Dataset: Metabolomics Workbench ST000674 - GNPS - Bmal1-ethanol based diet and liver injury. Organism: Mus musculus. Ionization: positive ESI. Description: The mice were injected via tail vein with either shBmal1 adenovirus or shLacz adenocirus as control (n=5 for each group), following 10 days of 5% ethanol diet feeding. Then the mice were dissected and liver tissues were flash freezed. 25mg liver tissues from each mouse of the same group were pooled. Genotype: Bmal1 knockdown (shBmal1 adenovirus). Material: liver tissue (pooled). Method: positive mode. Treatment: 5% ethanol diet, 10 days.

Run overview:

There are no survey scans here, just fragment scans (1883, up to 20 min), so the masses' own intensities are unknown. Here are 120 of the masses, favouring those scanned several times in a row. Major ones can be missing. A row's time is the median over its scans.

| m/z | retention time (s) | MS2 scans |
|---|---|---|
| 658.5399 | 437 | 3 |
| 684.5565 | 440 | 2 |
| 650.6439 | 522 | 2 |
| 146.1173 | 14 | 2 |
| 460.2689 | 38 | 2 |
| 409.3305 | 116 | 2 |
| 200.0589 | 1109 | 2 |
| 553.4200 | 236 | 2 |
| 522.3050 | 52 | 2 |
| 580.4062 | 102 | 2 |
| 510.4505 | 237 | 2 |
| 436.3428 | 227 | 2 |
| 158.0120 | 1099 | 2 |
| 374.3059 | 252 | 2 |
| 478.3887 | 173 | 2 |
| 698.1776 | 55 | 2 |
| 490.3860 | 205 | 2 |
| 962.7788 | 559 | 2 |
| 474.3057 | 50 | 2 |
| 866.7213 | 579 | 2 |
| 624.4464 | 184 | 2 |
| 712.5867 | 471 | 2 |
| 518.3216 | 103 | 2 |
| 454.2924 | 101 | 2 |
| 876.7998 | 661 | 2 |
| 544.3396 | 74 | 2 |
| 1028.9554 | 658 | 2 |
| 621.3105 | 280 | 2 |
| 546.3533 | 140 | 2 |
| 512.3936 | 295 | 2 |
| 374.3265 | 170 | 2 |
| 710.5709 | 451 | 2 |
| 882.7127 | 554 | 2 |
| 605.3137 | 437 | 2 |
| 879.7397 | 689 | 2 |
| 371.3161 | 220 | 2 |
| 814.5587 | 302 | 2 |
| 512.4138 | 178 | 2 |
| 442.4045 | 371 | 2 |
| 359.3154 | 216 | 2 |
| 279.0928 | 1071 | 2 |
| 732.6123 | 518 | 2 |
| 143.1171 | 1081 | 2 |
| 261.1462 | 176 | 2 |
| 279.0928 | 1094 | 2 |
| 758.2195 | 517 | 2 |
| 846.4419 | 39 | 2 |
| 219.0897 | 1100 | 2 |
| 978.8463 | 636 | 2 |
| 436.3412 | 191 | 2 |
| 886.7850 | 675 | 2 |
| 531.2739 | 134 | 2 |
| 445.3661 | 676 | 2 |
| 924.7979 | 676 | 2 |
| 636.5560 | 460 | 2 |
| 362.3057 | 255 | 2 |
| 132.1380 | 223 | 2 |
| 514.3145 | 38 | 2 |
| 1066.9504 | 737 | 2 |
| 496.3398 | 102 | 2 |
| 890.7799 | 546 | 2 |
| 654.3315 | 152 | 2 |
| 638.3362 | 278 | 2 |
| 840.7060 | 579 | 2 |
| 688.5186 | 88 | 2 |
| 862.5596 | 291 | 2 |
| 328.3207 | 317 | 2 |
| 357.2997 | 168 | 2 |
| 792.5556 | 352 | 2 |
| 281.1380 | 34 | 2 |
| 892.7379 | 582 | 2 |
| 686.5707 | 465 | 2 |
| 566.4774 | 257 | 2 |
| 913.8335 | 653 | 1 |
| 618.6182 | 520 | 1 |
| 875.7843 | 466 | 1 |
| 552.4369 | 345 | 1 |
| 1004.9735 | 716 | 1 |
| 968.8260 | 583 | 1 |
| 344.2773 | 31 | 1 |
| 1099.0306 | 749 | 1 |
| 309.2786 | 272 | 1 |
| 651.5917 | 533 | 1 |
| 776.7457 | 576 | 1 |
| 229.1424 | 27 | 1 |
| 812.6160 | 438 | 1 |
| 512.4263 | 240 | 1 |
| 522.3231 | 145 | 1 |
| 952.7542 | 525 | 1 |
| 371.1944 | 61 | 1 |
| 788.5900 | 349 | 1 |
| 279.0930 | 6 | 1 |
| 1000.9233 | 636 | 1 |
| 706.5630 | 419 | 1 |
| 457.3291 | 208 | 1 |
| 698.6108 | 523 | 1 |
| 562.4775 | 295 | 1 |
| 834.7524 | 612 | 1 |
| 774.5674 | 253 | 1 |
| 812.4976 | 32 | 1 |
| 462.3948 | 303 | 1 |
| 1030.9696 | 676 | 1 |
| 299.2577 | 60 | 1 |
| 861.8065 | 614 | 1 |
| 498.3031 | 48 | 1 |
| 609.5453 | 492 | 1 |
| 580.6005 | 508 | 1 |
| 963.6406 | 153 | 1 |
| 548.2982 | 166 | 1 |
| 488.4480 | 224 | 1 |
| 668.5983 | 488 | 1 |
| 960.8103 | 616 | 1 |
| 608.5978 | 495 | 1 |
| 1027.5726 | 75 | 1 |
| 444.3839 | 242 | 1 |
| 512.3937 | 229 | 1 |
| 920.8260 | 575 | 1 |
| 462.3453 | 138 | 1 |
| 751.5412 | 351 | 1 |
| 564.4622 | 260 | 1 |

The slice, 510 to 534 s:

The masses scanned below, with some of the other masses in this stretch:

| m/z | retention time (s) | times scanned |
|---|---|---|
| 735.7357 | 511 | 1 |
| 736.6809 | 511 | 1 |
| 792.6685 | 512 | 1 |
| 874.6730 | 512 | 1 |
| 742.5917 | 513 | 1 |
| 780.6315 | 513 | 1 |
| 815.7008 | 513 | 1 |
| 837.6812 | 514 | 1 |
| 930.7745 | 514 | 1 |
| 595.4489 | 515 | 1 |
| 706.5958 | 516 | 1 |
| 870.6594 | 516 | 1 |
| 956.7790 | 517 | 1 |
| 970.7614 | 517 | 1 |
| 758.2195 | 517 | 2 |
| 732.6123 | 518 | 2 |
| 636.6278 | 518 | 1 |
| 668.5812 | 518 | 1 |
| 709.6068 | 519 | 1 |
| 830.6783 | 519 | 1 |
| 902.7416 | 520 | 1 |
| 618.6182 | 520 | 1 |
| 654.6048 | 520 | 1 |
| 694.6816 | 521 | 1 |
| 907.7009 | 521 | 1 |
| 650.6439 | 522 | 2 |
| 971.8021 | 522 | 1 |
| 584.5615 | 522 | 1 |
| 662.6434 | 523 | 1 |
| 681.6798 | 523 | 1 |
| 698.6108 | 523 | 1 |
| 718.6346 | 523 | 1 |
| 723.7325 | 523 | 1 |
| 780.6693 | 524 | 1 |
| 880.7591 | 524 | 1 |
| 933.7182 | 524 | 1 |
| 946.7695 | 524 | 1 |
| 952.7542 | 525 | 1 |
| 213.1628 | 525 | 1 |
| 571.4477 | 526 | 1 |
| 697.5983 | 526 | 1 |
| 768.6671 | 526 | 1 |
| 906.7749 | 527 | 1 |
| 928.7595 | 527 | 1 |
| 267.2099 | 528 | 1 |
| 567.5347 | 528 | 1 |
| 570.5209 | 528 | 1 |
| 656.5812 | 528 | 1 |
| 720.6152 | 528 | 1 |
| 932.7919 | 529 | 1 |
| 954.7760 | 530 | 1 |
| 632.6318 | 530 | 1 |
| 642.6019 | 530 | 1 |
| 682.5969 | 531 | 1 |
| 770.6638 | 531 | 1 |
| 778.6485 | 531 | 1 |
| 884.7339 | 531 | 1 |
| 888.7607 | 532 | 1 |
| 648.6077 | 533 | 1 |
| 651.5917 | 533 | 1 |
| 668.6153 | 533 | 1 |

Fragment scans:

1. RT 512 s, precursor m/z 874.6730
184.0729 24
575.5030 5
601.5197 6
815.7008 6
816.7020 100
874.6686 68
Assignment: Ion formula probably C52H93NO7P+.

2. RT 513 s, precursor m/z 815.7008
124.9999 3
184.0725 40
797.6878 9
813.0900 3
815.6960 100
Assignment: Fragments are those of a sphingomyelin. Mass fits SM 42:1;O2, C47H95N2O6P, as [M+H]+.
Peak formulas, by exact mass: 815.6960 C47H96N2O6P+ precursor | 797.6878 C47H94N2O5P+ loss of H2O | 184.0725 C5H15NO4P+ | 124.9999 C2H6O4P+

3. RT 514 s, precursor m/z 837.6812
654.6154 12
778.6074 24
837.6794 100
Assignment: Elutes with scan 2, and the two masses fit one molecule, C47H95N2O6P, as [M+H]+ there and [M+Na]+ here. [M+Na]+ of SM 42:1;O2, C47H95N2O6P. Estimated probability 0.94.
Peak formulas, by exact mass: 837.6794 C47H95N2NaO6P+ precursor | 778.6074 C44H86NNaO6P+ loss of C3H9N

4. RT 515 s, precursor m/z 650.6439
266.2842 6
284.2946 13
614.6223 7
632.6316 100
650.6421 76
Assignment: Ion formula C42H84NO3+; adduct and structure open. Estimated probability 1.00. Class: Sphingolipids.
Peak formulas, by exact mass: 650.6421 C42H84NO3+ precursor | 632.6316 C42H82NO2+ loss of H2O | 614.6223 C42H80NO+ loss of 2 H2O | 284.2946 C18H38NO+ | 266.2842 C18H36N+

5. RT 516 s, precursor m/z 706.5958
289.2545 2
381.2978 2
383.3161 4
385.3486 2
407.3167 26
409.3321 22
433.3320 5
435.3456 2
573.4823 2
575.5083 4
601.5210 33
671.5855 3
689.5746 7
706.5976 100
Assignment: [M+NH4]+ of TG 40:3, C43H76O6 (rule-based lipid annotation).
Peak formulas, by exact mass: 706.5976 C43H80NO6+ precursor | 689.5746 C43H77O6+ loss of NH3 | 601.5210 C39H69O4+ | 575.5083 C40H65NO+• | 435.3456 C27H47O4+ | 433.3320 C27H45O4+ | 409.3321 C25H45O4+ | 407.3167 C25H43O4+ | 385.3486 C27H45O+ | 383.3161 C23H43O4+ | 381.2978 C23H41O4+

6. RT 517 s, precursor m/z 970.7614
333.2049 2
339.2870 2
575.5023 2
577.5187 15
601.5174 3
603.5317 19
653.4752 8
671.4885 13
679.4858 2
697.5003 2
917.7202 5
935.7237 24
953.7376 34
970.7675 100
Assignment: Losses from the precursor: NH3 to 953.7376, H2O + NH3 to 935.7237. No confident formula. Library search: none.

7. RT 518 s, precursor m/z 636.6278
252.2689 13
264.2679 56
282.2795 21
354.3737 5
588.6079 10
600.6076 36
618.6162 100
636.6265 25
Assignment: Cer 18:1;O2/23:0, C41H81NO3, [M+H]+; ceramide by its class-specific fragments.
Peak formulas, by exact mass: 636.6265 C41H82NO3+ precursor | 618.6162 C41H80NO2+ loss of H2O | 600.6076 C41H78NO+ loss of 2 H2O | 588.6079 C40H78NO+ loss of CH4O2 | 354.3737 C23H48NO+ | 282.2795 C18H36NO+ | 264.2679 C18H34N+ | 252.2689 C17H34N+

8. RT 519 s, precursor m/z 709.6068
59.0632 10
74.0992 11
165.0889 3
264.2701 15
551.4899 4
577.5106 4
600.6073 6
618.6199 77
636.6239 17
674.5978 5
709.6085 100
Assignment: Ion formula probably C42H81N2O6+. Another ion of the same compound would help confirm this. Estimated probability 0.89.
Peak formulas, by exact mass: 709.6085 C42H81N2O6+ precursor | 618.6199 C41H80NO2+ loss of CHNO4 | 600.6073 C41H78NO+ | 577.5106 C39H65N2O+ | 264.2701 C18H34N+

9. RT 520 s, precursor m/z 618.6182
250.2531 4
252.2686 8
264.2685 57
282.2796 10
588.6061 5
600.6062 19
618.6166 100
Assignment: Elutes with scan 7, and together they fit one molecule, C41H81NO3, as [M+H]+ there and [M+H-H2O]+ here. The ion is then C41H80NO2+.
Peak formulas, by exact mass: 618.6166 C41H80NO2+ precursor | 600.6062 C41H78NO+ loss of H2O | 588.6061 C40H78NO+ loss of CH2O | 282.2796 C18H36NO+ | 264.2685 C18H34N+ | 252.2686 C17H34N+ | 250.2531 C17H32N+

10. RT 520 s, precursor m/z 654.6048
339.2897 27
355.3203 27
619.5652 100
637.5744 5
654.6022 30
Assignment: Fragments are those of a diacylglycerol. Mass fits DG 18:1_19:0, C40H76O5, as [M+NH4]+. Chain lengths come from the fragments; sn-positions and double-bond positions are open.
Peak formulas, by exact mass: 654.6022 C40H80NO5+ precursor | 637.5744 C40H77O5+ loss of NH3 | 619.5652 C40H75O4+ loss of H2O + NH3 | 355.3203 C22H43O3+ | 339.2897 C21H39O3+

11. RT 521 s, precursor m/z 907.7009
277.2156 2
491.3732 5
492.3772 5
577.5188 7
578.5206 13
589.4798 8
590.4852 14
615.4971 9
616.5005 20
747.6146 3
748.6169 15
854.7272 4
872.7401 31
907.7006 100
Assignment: Ion formula C55H96NaO8+; adduct and structure open. Estimated probability 0.97. Class: Glycerolipids. Another ion of the same compound would help confirm this.
Peak formulas, by exact mass: 907.7006 C55H96NaO8+ precursor | 277.2156 C18H29O2+

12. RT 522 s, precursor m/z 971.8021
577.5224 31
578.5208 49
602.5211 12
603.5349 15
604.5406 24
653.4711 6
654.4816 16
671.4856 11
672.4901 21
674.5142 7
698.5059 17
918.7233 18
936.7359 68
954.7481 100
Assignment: Ion formula probably C62H108NaO6+.

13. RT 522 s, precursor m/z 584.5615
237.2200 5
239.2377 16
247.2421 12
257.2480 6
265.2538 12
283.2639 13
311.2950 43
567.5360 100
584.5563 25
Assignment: Likely formula C36H70O4 ([M+NH4]+, ion C36H74NO4+). Estimated probability 0.97. Class: Fatty Acyls.
Peak formulas, by exact mass: 584.5563 C36H74NO4+ precursor | 567.5360 C36H71O4+ loss of NH3 | 311.2950 C20H39O2+ | 283.2639 C18H35O2+ | 265.2538 C18H33O+ | 257.2480 C16H33O2+ | 247.2421 C18H31+ | 239.2377 C16H31O+ | 237.2200 C16H29O+

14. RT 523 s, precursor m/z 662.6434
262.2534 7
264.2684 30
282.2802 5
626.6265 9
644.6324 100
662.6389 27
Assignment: ceramide; Cer 18:1;O2/25:1; C43H83NO3; [M+H]+.
Peak formulas, by exact mass: 662.6389 C43H84NO3+ precursor | 644.6324 C43H82NO2+ loss of H2O | 626.6265 C43H80NO+ loss of 2 H2O | 282.2802 C18H36NO+ | 264.2684 C18H34N+ | 262.2534 C18H32N+

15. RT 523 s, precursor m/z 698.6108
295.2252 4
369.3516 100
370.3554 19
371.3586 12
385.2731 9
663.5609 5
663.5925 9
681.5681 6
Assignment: Likely formula C45H76O4 ([M+NH4]+, ion C45H80NO4+). Estimated probability 0.91. Class: Steroids and steroid derivatives.
Peak formulas, by exact mass: 385.2731 C25H37O3+ | 369.3516 C27H45+ | 295.2252 C18H31O3+

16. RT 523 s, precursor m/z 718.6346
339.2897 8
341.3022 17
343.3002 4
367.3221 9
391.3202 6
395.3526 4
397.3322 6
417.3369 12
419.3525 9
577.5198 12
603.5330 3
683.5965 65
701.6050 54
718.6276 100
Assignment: [M+NH4]+ of DG 42:4, C45H80O5 (rule-based lipid annotation).
Peak formulas, by exact mass: 718.6276 C45H84NO5+ precursor | 701.6050 C45H81O5+ loss of NH3 | 683.5965 C45H79O4+ loss of H2O + NH3 | 603.5330 C39H71O4+ | 577.5198 C37H69O4+ | 419.3525 C27H47O3+ | 417.3369 C27H45O3+ | 397.3322 C24H45O4+ | 395.3526 C25H47O3+ | 391.3202 C25H43O3+ | 367.3221 C23H43O3+ | 343.3002 C24H39O+ | 339.2897 C21H39O3+

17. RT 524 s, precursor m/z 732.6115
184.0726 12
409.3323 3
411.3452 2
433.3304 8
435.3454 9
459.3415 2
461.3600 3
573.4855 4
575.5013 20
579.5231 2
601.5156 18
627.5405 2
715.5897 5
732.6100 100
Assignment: triacylglycerol; TG 42:4; C45H78O6; [M+NH4]+.
Peak formulas, by exact mass: 732.6100 C45H82NO6+ precursor | 715.5897 C45H79O6+ loss of NH3 | 575.5013 C37H67O4+ | 573.4855 C37H65O4+ | 461.3600 C29H49O4+ | 435.3454 C27H47O4+ | 433.3304 C27H45O4+ | 411.3452 C25H47O4+ | 409.3323 C25H45O4+

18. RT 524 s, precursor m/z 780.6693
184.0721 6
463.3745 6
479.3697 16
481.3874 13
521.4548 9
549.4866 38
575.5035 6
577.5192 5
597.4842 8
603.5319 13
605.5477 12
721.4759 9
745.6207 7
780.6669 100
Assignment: Likely formula C47H86O7 ([M+NH4]+, ion C47H90NO7+). Estimated probability 0.74.
Peak formulas, by exact mass: 780.6669 C47H90NO7+ precursor | 605.5477 C39H73O4+ | 603.5319 C39H71O4+ | 577.5192 C37H69O4+ | 575.5035 C37H67O4+ | 549.4866 C35H65O4+ | 521.4548 C33H61O4+ | 481.3874 C29H53O5+

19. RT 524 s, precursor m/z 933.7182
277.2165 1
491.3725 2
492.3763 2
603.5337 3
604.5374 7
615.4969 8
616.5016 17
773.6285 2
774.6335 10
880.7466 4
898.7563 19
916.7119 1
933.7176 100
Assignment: Ion formula probably C57H98NaO8+. Another ion of the same compound would help confirm this. Estimated probability 0.86.
Peak formulas, by exact mass: 933.7176 C57H98NaO8+ precursor | 277.2165 C18H29O2+

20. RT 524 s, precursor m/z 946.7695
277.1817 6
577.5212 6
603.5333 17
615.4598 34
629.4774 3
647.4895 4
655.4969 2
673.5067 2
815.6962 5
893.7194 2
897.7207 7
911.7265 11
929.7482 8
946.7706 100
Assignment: Ion formula probably C57H104NO9+. Another ion of the same compound would help confirm this. Estimated probability 0.75.
Peak formulas, by exact mass: 946.7706 C57H104NO9+ precursor | 929.7482 C57H101O9+ loss of NH3 | 897.7207 C56H97O8+ | 893.7194 C57H97O7+ loss of 2 H2O + NH3 | 673.5067 C41H69O7+ | 647.4895 C39H67O7+ | 629.4774 C39H65O6+ | 615.4598 C38H63O6+ | 603.5333 C39H71O4+ | 577.5212 C37H69O4+ | 277.1817 C20H23N+•

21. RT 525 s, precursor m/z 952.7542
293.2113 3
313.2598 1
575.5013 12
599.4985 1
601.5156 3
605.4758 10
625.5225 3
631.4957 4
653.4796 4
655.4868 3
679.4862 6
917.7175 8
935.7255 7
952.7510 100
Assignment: Losses from the precursor: NH3 to 935.7255, H2O + NH3 to 917.7175. No confident formula. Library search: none.

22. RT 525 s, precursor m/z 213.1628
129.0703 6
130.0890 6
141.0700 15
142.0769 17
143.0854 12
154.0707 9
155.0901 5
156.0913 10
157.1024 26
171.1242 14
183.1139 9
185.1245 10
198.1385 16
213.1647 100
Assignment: Ion formula probably C16H21+. A better scan would help confirm this.

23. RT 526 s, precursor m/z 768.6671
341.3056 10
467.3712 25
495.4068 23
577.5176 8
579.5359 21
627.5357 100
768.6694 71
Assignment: Ion formula probably C46H90NO7+.

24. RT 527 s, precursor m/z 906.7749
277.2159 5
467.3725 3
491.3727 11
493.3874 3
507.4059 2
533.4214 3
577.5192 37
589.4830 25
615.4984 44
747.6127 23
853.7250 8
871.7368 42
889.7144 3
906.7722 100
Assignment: Ion formula C55H104NO8+; adduct and structure open. Estimated probability 0.99. Class: Glycerolipids.
Peak formulas, by exact mass: 906.7722 C55H104NO8+ precursor | 871.7368 C55H99O7+ loss of H2O + NH3 | 853.7250 C55H97O6+ loss of 2 H2O + NH3 | 747.6127 C46H83O7+ | 589.4830 C37H65O5+ | 577.5192 C37H69O4+ | 533.4214 C33H57O5+ | 507.4059 C31H55O5+ | 493.3874 C30H53O5+ | 491.3727 C30H51O5+ | 467.3725 C28H51O5+ | 277.2159 C18H29O2+

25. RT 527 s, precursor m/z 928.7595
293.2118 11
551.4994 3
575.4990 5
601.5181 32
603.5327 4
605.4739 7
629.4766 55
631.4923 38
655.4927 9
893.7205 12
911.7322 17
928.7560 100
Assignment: Ion formula C55H103NNaO8+; adduct and structure open. Another ion of the same compound would help confirm this. Estimated probability 0.95.
Peak formulas, by exact mass: 928.7560 C55H103NNaO8+ precursor | 911.7322 C55H100NaO8+ loss of NH3 | 655.4927 C39H68NaO6+ | 629.4766 C37H66NaO6+ | 605.4739 C35H66NaO6+ | 575.4990 C35H68NaO4+ | 551.4994 C33H68NaO4+ | 293.2118 C18H29O3+

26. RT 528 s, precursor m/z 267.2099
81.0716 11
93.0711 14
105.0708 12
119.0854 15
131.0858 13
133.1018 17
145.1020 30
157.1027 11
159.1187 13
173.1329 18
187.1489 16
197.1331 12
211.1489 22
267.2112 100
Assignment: Ion formula C20H27+; adduct and structure open. Estimated probability 1.00.
Peak formulas, by exact mass: 267.2112 C20H27+ precursor | 211.1489 C16H19+ loss of C4H8 | 197.1331 C15H17+ loss of C5H10 | 187.1489 C14H19+ loss of C6H8 | 173.1329 C13H17+ loss of C7H10 | 145.1020 C11H13+ | 133.1018 C10H13+ | 131.0858 C10H11+ | 119.0854 C9H11+ | 105.0708 C8H9+

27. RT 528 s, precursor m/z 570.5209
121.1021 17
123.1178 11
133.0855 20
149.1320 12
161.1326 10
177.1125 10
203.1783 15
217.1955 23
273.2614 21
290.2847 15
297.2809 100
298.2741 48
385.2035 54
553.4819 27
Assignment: Low-mass fragments fit 161.1326 C12H17+, 149.1320 C11H17+, 123.1178 C9H15+, 121.1021 C9H13+. No confident formula. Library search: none.

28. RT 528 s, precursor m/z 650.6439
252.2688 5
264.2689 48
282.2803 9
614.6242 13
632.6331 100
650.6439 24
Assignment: Fragments are those of a ceramide. Mass fits Cer 18:1;O2/24:0, C42H83NO3, as [M+H]+.
Peak formulas, by exact mass: 650.6439 C42H84NO3+ precursor | 632.6331 C42H82NO2+ loss of H2O | 614.6242 C42H80NO+ loss of 2 H2O | 282.2803 C18H36NO+ | 264.2689 C18H34N+ | 252.2688 C17H34N+

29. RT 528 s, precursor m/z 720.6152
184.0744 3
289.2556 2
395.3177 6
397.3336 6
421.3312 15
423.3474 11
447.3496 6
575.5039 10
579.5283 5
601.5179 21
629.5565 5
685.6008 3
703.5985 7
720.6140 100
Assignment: Ion formula C44H82NO6+; adduct and structure open. Estimated probability 0.92. Class: Glycerolipids.
Peak formulas, by exact mass: 720.6140 C44H82NO6+ precursor | 685.6008 C44H79NO4+• | 601.5179 C39H69O4+ | 575.5039 C37H67O4+ | 447.3496 C28H47O4+ | 423.3474 C26H47O4+ | 421.3312 C26H45O4+ | 397.3336 C24H45O4+

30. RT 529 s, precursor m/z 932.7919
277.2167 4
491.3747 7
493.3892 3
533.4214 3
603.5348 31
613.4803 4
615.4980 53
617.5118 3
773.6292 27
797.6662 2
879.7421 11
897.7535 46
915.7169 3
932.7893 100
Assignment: Ion formula probably C57H106NO8+.
Peak formulas, by exact mass: 932.7893 C57H106NO8+ precursor | 897.7535 C57H101O7+ loss of H2O + NH3 | 879.7421 C57H99O6+ loss of 2 H2O + NH3 | 773.6292 C48H85O7+ | 617.5118 C39H69O5+ | 615.4980 C39H67O5+ | 603.5348 C39H71O4+ | 533.4214 C33H57O5+ | 493.3892 C30H53O5+ | 491.3747 C30H51O5+ | 277.2167 C18H29O2+

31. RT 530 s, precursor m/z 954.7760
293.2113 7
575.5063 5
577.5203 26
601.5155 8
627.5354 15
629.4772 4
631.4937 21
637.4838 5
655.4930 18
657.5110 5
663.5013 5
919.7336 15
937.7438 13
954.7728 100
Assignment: No confident formula. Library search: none. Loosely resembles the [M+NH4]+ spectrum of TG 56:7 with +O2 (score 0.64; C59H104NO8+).

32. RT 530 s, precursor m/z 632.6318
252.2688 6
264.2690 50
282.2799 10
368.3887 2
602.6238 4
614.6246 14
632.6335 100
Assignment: Ion formula C42H82NO2+; adduct and structure open. Estimated probability 1.00. Class: Sphingolipids.
Peak formulas, by exact mass: 632.6335 C42H82NO2+ precursor | 614.6246 C42H80NO+ loss of H2O | 602.6238 C41H80NO+ loss of CH2O | 368.3887 C24H50NO+ | 282.2799 C18H36NO+ | 264.2690 C18H34N+ | 252.2688 C17H34N+

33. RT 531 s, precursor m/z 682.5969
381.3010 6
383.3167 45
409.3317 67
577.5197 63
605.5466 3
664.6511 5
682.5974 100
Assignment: Likely formula C41H76O6 ([M+NH4]+, ion C41H80NO6+). Estimated probability 0.99. Class: Glycerolipids.
Peak formulas, by exact mass: 682.5974 C41H80NO6+ precursor | 577.5197 C37H69O4+ | 409.3317 C25H45O4+ | 383.3167 C23H43O4+ | 381.3010 C23H41O4+

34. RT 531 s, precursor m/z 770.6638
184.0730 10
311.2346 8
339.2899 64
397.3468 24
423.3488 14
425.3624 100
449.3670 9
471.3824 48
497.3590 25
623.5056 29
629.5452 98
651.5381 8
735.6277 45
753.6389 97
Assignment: Ion formula probably C49H88NO5+.
Peak formulas, by exact mass: 753.6389 C49H85O5+ loss of NH3 | 735.6277 C49H83O4+ loss of H2O + NH3 | 471.3824 C31H51O3+ | 425.3624 C26H49O4+ | 423.3488 C26H47O4+ | 397.3468 C28H45O+ | 339.2899 C21H39O3+

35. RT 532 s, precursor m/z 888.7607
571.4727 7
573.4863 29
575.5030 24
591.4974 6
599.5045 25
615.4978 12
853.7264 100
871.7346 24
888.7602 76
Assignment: Likely formula C55H98O7 ([M+NH4]+, ion C55H102NO7+). Estimated probability 0.97. Class: Glycerolipids.
Peak formulas, by exact mass: 888.7602 C55H102NO7+ precursor | 871.7346 C55H99O7+ loss of NH3 | 853.7264 C55H97O6+ loss of H2O + NH3 | 615.4978 C39H67O5+ | 599.5045 C39H67O4+ | 591.4974 C37H67O5+ | 575.5030 C37H67O4+ | 573.4863 C37H65O4+ | 571.4727 C37H63O4+

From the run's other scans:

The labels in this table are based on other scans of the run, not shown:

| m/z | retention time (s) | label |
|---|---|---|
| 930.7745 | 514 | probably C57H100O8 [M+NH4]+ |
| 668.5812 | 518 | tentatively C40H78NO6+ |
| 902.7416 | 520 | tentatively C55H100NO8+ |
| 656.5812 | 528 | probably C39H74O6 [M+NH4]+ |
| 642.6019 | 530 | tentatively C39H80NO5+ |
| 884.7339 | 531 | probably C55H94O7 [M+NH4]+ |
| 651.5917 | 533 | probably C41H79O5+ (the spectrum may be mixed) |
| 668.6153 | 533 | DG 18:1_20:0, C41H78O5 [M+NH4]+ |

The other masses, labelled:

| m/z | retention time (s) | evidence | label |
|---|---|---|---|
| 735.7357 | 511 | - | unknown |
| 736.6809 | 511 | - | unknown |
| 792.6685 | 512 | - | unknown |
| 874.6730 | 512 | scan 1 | tentatively C52H93NO7P+ |
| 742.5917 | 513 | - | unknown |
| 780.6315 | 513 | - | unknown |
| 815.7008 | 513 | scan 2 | SM 42:1;O2, C47H95N2O6P [M+H]+ |
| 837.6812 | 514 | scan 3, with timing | probably [M+Na]+ of the molecule that gives 815.7008 (SM 42:1;O2) |
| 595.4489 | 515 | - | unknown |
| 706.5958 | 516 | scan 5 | TG 40:3, C43H76O6 [M+NH4]+ |
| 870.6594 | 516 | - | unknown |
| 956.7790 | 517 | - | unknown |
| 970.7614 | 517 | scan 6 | unknown |
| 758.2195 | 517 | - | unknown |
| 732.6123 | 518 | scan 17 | TG 42:4, C45H78O6 [M+NH4]+ |
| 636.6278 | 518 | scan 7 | Cer 18:1;O2/23:0, C41H81NO3 [M+H]+ |
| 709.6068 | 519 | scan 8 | tentatively C42H81N2O6+ |
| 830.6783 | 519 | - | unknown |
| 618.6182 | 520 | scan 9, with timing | probably [M+H-H2O]+ of the molecule that gives 636.6278 (Cer 18:1;O2/23:0) |
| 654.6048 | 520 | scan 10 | DG 18:1_19:0, C40H76O5 [M+NH4]+ |
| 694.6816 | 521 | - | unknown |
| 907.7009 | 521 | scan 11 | probably C55H96NaO8+ |
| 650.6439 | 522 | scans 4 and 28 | Cer 18:1;O2/24:0, C42H83NO3 [M+H]+ |
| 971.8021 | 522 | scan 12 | tentatively C62H108NaO6+ |
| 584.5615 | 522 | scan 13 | probably C36H70O4 [M+NH4]+ |
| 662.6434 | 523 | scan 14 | Cer 18:1;O2/25:1, C43H83NO3 [M+H]+ |
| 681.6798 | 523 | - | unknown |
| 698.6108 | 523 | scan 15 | probably C45H76O4 [M+NH4]+ |
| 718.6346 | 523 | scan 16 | DG 42:4, C45H80O5 [M+NH4]+ |
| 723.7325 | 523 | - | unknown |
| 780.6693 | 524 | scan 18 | probably C47H86O7 [M+NH4]+ |
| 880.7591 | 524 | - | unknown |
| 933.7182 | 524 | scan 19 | tentatively C57H98NaO8+ |
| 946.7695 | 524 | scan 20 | tentatively C57H104NO9+ |
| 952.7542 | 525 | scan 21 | unknown |
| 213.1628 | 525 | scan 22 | tentatively C16H21+ |
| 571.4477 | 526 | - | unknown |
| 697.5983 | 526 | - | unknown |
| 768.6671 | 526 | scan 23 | tentatively C46H90NO7+ |
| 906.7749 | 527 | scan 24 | C55H104NO8+ |
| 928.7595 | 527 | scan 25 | probably C55H103NNaO8+ |
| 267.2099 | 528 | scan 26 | C20H27+ |
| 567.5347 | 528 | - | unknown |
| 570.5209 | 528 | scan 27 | unknown |
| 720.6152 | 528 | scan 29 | C44H82NO6+ |
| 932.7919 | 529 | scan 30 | tentatively C57H106NO8+ |
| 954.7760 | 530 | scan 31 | unknown |
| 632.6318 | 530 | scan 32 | C42H82NO2+ |
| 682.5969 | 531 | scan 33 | probably C41H76O6 [M+NH4]+ |
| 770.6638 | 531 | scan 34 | tentatively C49H88NO5+ |
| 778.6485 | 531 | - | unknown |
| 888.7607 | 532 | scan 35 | probably C55H98O7 [M+NH4]+ |
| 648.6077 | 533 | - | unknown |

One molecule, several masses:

- At 513 s, 2 masses probably come from one molecule, SM 42:1;O2 (C47H95N2O6P): 815.7008 [M+H]+ and 837.6812 [M+Na]+.
- At 518 s, 2 masses probably come from one molecule, Cer 18:1;O2/23:0 (C41H81NO3): 636.6278 [M+H]+ and 618.6182 [M+H-H2O]+.